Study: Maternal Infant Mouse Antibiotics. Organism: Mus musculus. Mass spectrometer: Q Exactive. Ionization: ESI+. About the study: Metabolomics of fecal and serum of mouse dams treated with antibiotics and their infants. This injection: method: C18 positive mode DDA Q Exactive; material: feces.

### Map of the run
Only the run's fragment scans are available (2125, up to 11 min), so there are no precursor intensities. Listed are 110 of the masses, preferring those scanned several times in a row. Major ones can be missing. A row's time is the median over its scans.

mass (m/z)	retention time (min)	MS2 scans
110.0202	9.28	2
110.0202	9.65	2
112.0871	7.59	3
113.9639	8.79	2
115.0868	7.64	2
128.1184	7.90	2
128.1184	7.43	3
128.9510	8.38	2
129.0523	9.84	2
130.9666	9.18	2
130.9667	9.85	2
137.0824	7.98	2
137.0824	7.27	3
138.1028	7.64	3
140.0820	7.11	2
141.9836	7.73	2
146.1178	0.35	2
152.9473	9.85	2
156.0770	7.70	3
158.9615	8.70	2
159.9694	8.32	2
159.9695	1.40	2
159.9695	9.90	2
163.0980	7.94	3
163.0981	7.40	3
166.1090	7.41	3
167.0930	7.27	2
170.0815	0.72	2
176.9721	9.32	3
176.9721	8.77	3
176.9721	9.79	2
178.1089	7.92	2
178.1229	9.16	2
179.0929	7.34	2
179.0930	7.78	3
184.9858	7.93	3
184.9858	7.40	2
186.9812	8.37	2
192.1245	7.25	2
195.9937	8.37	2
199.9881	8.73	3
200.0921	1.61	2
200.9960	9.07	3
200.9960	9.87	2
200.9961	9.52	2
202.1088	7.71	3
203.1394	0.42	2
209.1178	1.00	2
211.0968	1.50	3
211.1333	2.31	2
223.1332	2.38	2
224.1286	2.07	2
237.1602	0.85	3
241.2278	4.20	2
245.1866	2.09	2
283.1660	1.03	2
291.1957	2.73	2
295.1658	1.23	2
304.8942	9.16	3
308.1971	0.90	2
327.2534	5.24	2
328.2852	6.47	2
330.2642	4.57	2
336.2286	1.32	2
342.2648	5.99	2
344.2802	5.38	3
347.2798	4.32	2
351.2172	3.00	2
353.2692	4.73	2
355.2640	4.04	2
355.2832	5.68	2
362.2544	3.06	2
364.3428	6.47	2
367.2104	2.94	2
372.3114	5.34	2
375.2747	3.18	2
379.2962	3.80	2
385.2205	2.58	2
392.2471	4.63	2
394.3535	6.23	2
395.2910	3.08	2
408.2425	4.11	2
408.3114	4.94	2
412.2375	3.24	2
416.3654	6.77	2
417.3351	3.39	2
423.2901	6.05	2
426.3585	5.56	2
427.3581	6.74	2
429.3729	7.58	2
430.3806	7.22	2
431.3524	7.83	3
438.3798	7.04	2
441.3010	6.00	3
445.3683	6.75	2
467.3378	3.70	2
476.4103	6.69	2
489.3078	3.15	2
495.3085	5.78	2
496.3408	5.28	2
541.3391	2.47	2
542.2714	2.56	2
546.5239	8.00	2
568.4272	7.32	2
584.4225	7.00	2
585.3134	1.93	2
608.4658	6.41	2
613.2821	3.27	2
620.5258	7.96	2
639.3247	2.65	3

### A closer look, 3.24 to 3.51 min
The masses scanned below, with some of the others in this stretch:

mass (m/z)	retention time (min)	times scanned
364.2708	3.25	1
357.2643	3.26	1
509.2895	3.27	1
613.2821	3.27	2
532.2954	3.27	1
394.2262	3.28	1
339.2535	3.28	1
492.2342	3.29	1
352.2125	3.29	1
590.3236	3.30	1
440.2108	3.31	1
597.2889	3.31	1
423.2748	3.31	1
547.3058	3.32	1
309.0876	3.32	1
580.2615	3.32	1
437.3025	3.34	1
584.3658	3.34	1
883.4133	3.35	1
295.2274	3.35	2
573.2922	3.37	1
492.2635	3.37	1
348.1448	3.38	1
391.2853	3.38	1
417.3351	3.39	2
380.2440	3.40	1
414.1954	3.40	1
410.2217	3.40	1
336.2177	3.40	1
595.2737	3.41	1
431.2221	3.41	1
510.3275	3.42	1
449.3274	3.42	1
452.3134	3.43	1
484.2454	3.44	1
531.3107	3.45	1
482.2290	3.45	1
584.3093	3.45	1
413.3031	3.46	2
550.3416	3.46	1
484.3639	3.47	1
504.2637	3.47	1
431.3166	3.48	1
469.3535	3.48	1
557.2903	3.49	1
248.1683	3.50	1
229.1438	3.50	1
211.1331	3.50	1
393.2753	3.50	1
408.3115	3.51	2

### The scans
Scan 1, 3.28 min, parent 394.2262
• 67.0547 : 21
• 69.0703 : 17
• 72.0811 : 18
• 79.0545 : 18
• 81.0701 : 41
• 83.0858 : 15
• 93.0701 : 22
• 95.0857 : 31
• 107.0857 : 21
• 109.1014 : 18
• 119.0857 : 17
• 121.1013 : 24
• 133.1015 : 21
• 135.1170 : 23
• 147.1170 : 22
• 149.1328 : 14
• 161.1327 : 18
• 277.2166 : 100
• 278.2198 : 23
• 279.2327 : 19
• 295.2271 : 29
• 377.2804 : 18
Ion C18H36NO6S+, likely [M+NH4]+ of C18H32O6S; structure open. Confidence 0.88.

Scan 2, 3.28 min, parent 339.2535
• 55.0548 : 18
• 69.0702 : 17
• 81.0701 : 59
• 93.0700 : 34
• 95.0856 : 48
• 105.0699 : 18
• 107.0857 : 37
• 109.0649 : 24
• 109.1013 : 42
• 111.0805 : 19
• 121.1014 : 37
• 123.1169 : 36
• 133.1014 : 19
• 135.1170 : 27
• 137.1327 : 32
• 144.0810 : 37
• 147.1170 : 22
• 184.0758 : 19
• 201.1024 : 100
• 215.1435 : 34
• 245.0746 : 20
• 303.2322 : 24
Ion C20H35O4+, likely [M+H]+ of C20H34O4; structure open. Confidence 0.91.
Possible structures for C20H34O4 [M+H]+ (probability): Zoapatanol, CC(C)=CCC(=O)C(C)CCCC1(C)OCC(=CCO)CCC1O 0.06 | CC(C)=CCC(=O)C(C)CCCC1(C)OCC2(CCO)CCC1O2 0.04 | none of these 0.90

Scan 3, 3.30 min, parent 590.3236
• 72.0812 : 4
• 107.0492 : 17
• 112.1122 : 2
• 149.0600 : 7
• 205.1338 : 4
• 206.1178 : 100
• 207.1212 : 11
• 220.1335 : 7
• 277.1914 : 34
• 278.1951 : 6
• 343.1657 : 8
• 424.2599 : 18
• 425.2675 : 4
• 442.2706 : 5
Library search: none. Tentative formulas, best first: C34H44N3O6+, score 0.28. Low-mass fragments fit 107.0492 C7H7O+.

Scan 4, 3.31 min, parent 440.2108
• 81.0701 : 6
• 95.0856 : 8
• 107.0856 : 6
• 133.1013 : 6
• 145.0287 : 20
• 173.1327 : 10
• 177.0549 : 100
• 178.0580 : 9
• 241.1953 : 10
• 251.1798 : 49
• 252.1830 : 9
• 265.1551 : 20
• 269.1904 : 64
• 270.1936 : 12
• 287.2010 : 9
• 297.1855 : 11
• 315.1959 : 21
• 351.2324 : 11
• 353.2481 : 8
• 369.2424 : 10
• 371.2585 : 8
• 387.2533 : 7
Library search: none. Formula: undetermined. Low-mass fragments fit 173.1327 C13H17+, 133.1013 C10H13+, 107.0856 C8H11+, 95.0856 C7H11+, 81.0701 C6H9+.

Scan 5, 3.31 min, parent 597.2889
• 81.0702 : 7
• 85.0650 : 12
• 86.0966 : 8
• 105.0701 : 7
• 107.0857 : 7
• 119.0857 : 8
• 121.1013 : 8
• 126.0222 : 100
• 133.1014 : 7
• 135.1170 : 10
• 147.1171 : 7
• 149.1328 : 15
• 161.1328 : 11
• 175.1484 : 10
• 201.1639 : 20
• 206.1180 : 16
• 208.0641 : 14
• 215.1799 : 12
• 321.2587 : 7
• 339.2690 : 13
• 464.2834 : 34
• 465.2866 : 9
[M+NH4]+ of C26H45NO9S2; probably Taurochenodeoxycholic acid 3-sulfate, CC(CCC(=O)NCCS(=O)(=O)O)C1CCC2C3C(O)CC4CC(OS(=O)(=O)O)CCC4(C)C3CCC12C or a near isomer. Confidence 0.75. Class: Steroids and steroid derivatives.
Possible structures for C26H45NO9S2 [M+NH4]+ (probability): Taurochenodeoxycholic acid 3-sulfate, CC(CCC(=O)NCCS(=O)(=O)O)C1CCC2C3C(O)CC4CC(OS(=O)(=O)O)CCC4(C)C3CCC12C 0.37 | Taurochenodeoxycholic acid 7-sulfate, CC(CCC(=O)NCCS(=O)(=O)O)C1CCC2C3C(OS(=O)(=O)O)CC4CC(O)CCC4(C)C3CCC12C 0.13 | taurodeoxycholic acid 3-sulfate, CC(CCC(=O)NCCS(=O)(=O)O)C1CCC2C3CCC4CC(OS(=O)(=O)O)CCC4(C)C3CC(O)C12C 0.05 | none of these 0.45

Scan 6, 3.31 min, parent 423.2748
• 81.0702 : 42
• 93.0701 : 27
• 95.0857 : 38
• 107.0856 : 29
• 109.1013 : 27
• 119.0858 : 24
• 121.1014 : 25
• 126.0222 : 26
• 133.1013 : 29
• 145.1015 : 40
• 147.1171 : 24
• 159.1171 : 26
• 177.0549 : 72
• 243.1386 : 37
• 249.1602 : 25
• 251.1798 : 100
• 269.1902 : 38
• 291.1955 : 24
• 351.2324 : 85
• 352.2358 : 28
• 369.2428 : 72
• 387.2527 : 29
Ion C24H39O6+, likely [M+H]+ of C24H38O6; structure open. Confidence 0.93. Class: Steroids and steroid derivatives.

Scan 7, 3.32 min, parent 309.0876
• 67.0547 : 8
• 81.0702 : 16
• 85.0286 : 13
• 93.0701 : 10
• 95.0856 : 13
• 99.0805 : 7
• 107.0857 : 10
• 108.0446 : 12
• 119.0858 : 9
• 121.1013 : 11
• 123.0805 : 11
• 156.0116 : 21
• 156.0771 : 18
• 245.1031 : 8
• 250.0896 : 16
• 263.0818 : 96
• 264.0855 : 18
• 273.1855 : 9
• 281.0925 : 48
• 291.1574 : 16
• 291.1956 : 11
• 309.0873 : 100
Composition C17H13N2O4+; not identified further. This scan alone may not settle the call.

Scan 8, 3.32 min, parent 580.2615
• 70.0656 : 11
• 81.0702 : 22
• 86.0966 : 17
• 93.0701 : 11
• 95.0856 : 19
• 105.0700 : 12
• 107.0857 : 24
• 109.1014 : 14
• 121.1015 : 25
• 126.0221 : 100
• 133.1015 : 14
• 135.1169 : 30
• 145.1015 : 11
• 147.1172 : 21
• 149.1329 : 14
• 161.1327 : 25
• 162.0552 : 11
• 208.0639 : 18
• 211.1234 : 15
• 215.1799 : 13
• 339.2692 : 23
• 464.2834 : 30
Appears at about the same time as scan 5, and the two masses fit one molecule, C26H45NO9S2, as [M+NH4]+ there and [M+H]+ here. That would make the ion C26H46NO9S2+.
Possible structures for C26H45NO9S2 [M+H]+ (probability): taurodeoxycholic acid 3-sulfate, CC(CCC(=O)NCCS(=O)(=O)O)C1CCC2C3CCC4CC(OS(=O)(=O)O)CCC4(C)C3CC(O)C12C 0.10 | none of these 0.90

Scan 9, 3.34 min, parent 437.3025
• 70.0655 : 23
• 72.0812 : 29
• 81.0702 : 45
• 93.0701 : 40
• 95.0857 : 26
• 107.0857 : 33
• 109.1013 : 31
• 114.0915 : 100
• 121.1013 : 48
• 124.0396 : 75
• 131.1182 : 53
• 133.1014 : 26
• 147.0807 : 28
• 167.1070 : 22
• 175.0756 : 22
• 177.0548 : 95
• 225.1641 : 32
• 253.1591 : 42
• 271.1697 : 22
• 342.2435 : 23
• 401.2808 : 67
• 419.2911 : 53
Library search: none. Formula: undetermined. Losses from the precursor: H2O to 419.2911, 2 H2O to 401.2808. Low-mass fragments fit 131.1182 C6H15N2O+, 124.0396 C6H6NO2+, 114.0915 C6H12NO+, 93.0701 C7H9+, 81.0702 C6H9+.

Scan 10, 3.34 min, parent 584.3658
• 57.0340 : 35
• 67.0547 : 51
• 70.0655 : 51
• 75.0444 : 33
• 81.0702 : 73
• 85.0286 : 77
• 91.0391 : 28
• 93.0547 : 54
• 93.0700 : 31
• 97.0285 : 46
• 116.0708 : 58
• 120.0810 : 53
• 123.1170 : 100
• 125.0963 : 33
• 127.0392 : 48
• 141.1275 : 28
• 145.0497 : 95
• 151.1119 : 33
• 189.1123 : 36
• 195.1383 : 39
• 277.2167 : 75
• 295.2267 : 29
Best ion formula, uncertain: C27H54NO12+. Confidence 0.78.

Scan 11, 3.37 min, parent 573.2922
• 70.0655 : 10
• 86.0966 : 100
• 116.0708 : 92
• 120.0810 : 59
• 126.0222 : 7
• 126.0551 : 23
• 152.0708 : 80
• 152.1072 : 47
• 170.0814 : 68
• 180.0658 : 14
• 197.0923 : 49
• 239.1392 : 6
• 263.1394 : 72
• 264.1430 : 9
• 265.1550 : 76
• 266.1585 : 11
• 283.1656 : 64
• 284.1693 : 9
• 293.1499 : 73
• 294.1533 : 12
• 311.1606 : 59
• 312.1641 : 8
Best ion formula, uncertain: C29H41N4O8+. Another ion of the same compound would help confirm this. Confidence 0.69.

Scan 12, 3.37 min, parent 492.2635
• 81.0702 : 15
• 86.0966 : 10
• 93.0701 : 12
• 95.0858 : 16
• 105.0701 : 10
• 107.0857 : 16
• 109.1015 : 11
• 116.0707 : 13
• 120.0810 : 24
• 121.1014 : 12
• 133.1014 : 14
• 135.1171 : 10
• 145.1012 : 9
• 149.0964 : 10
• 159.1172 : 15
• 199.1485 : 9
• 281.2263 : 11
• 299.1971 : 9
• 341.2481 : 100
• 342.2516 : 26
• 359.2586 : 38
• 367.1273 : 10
Best ion formula, uncertain: C23H42NO8S+.

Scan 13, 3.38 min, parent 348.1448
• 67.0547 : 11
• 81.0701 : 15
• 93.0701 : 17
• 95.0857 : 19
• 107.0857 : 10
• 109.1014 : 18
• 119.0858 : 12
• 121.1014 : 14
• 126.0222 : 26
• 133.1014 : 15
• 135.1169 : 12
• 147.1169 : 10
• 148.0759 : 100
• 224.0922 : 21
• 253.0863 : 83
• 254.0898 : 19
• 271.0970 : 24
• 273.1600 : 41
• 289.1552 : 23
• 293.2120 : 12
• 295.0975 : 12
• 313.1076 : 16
Best ion formula, uncertain: C18H22NO6+. Confidence 0.66.

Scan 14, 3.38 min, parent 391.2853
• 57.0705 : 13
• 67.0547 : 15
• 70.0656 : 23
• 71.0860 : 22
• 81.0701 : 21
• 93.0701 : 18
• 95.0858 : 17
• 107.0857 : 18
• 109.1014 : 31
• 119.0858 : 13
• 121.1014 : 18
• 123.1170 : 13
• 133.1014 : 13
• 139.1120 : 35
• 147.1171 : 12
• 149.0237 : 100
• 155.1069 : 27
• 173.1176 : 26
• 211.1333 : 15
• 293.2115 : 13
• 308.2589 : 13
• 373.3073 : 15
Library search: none. Formula: undetermined. Low-mass fragments fit 173.1176 C9H17O3+, 155.1069 C9H15O2+, 139.1120 C9H15O+, 109.1014 C8H13+, 70.0656 C4H8N+. Commonly read as 70.0656 (proline immonium), though other structures fit.

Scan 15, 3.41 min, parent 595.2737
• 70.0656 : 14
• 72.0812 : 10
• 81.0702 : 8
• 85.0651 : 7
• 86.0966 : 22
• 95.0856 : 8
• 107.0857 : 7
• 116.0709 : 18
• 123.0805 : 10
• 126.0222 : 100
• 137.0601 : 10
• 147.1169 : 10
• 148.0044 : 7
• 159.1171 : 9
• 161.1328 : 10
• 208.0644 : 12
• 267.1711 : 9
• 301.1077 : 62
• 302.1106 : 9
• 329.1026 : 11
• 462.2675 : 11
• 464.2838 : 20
Best ion formula, uncertain: C29H40N4NaO8+. This scan alone may not settle the call. Confidence 0.70.

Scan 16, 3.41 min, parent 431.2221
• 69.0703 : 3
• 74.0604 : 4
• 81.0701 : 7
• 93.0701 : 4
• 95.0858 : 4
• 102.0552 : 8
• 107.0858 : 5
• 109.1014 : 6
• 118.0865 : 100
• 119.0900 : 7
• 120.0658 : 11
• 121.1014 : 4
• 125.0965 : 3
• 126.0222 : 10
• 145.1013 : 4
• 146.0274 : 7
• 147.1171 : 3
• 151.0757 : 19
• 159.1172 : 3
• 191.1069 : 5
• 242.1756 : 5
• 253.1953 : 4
Ion C20H35N2O6S+, likely [M+NH4]+ of C20H31NO6S; structure open. Confidence 0.86.
Possible structures for C20H31NO6S [M+NH4]+ (probability): Cc1c(O)cc2c(c1C)OC(C)(CCCC(C)C(=O)NCCS(=O)(=O)O)CC2 (in silico) 0.15 | none of these 0.85

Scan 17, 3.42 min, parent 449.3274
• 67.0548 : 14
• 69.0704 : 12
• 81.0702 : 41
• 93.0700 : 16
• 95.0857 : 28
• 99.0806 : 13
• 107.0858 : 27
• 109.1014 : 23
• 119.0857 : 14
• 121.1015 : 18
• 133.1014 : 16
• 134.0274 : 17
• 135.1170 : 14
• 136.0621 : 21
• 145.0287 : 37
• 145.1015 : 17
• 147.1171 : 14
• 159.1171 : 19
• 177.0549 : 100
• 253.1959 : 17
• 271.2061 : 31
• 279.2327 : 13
Composition C27H45O5+; not identified further. Confidence 0.95. Class: Steroids and steroid derivatives. This scan alone may not settle the call.

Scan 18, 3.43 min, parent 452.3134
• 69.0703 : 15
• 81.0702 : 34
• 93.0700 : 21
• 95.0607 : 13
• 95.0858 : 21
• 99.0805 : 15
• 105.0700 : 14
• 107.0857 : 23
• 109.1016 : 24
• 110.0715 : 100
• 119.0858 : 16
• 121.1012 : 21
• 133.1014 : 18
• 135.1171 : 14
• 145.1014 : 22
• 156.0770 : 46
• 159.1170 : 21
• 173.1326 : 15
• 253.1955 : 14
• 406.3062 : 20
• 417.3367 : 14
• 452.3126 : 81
Ion C24H42N3O5+, likely [M+H]+ of C24H41N3O5; structure open. This scan alone may not settle the call. Confidence 0.78.
Possible structures for C24H41N3O5 [M+H]+ (probability): O=C(O)CCCCCCCCCCCCCCCCC(=O)NC(Cc1cnc[nH]1)C(=O)O (in silico) 0.10 | O=C(CCCCCCCC1OC1CCCCCCCCO)NC(Cc1cnc[nH]1)C(=O)O (in silico) 0.03 | none of these 0.87

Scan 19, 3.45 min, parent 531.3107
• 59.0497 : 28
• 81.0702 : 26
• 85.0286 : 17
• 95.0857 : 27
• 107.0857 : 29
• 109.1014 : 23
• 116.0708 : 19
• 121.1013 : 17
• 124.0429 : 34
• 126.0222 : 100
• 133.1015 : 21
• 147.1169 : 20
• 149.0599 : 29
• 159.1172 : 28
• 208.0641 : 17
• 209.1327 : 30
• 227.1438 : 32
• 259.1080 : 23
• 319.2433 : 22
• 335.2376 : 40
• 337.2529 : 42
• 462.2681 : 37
Best ion formula, uncertain: C26H47N2O7S+. Confidence 0.51.

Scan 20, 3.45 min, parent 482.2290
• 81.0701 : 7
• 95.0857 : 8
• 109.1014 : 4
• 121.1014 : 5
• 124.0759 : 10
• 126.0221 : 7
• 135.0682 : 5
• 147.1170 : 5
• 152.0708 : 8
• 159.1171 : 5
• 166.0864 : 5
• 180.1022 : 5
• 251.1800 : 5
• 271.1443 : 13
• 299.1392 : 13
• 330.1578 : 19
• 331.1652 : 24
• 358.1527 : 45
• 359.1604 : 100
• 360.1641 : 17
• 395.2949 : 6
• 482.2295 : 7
Ion C26H32N3O6+, likely [M+H]+ of C26H31N3O6; structure open. Confidence 0.75. Class: Tetrapyrroles and derivatives.

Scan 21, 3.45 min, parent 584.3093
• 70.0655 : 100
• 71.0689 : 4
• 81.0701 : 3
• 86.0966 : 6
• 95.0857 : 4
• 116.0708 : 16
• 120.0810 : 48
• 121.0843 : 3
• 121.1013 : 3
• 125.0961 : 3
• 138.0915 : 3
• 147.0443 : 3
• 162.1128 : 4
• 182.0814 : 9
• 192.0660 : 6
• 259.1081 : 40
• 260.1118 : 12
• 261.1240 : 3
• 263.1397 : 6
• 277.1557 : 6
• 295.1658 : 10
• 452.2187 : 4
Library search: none. Formula: undetermined. Low-mass fragments fit 120.0810 C8H10N+, 116.0708 C5H10NO2+, 86.0966 C5H12N+, 70.0655 C4H8N+. Commonly read as 120.0810 (phenylalanine immonium), 70.0655 (proline immonium), though other structures fit.

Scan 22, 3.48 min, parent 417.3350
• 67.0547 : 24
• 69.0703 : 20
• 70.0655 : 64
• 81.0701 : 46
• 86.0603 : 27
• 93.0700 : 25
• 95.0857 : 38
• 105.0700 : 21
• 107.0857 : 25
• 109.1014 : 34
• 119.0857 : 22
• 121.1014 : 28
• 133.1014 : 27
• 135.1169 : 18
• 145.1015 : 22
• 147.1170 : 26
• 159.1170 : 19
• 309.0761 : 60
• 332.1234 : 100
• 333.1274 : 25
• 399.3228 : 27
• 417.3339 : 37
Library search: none. Formula: undetermined. Low-mass fragments fit 133.1014 C10H13+, 109.1014 C8H13+, 95.0857 C7H11+, 81.0701 C6H9+, 70.0655 C4H8N+. Commonly read as 70.0655 (proline immonium), though other structures fit.

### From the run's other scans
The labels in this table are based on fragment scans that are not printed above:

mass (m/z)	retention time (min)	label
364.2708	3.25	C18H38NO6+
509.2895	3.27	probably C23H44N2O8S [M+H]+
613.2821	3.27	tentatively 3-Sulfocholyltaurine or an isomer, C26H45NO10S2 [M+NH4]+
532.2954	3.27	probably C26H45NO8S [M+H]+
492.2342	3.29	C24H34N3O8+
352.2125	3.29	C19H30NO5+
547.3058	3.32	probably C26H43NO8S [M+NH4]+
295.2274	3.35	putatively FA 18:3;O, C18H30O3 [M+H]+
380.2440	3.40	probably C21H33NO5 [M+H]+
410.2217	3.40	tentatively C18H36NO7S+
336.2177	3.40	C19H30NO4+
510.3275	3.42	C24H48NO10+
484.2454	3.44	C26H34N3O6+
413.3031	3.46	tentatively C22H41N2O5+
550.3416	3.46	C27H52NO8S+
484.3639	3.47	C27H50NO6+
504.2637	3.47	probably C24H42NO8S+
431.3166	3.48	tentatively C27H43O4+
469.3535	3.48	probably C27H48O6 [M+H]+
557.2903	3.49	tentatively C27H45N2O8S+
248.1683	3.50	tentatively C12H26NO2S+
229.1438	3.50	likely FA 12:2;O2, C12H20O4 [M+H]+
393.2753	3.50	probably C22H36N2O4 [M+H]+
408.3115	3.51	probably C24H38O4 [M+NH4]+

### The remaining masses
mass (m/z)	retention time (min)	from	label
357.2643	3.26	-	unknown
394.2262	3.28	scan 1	probably C18H32O6S [M+NH4]+
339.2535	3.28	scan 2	probably C20H34O4 [M+H]+
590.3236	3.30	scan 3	unknown
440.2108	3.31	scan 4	unknown
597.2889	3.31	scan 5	likely Taurochenodeoxycholic acid 3-sulfate or an isomer, C26H45NO9S2 [M+NH4]+
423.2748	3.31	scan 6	probably C24H38O6 [M+H]+
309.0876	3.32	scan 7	probably C17H13N2O4+
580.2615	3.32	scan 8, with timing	probably [M+H]+ of the molecule that gives 597.2889 (likely Taurochenodeoxycholic acid 3-sulfate or an isomer)
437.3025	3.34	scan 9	unknown
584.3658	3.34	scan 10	tentatively C27H54NO12+
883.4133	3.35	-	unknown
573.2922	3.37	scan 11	tentatively C29H41N4O8+
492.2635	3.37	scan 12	tentatively C23H42NO8S+
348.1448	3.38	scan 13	tentatively C18H22NO6+
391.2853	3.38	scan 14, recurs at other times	unknown (perhaps background, or a peak's tail)
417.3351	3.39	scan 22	unknown
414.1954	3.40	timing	probably [M+H]+ of the molecule that gives 431.2221 (C20H31NO6S)
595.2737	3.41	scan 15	tentatively C29H40N4NaO8+
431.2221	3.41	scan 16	probably C20H31NO6S [M+NH4]+
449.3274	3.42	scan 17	probably C27H45O5+
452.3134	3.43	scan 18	probably C24H41N3O5 [M+H]+
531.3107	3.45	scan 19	tentatively C26H47N2O7S+
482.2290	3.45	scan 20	probably C26H31N3O6 [M+H]+
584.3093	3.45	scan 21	unknown
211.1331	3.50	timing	probably [M+H-H2O]+ of the molecule that gives 229.1438 (likely FA 12:2;O2)

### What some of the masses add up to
- At 3.31 min, 2 masses probably come from one molecule, likely Taurochenodeoxycholic acid 3-sulfate or an isomer (C26H45NO9S2): 597.2889 [M+NH4]+ and 580.2615 [M+H]+.
- At 3.41 min, 2 masses probably come from one molecule, C20H31NO6S: 431.2221 [M+NH4]+ and 414.1954 [M+H]+.
- At 3.50 min, 2 masses probably come from one molecule, likely FA 12:2;O2 (C12H20O4): 229.1438 [M+H]+ and 211.1331 [M+H-H2O]+.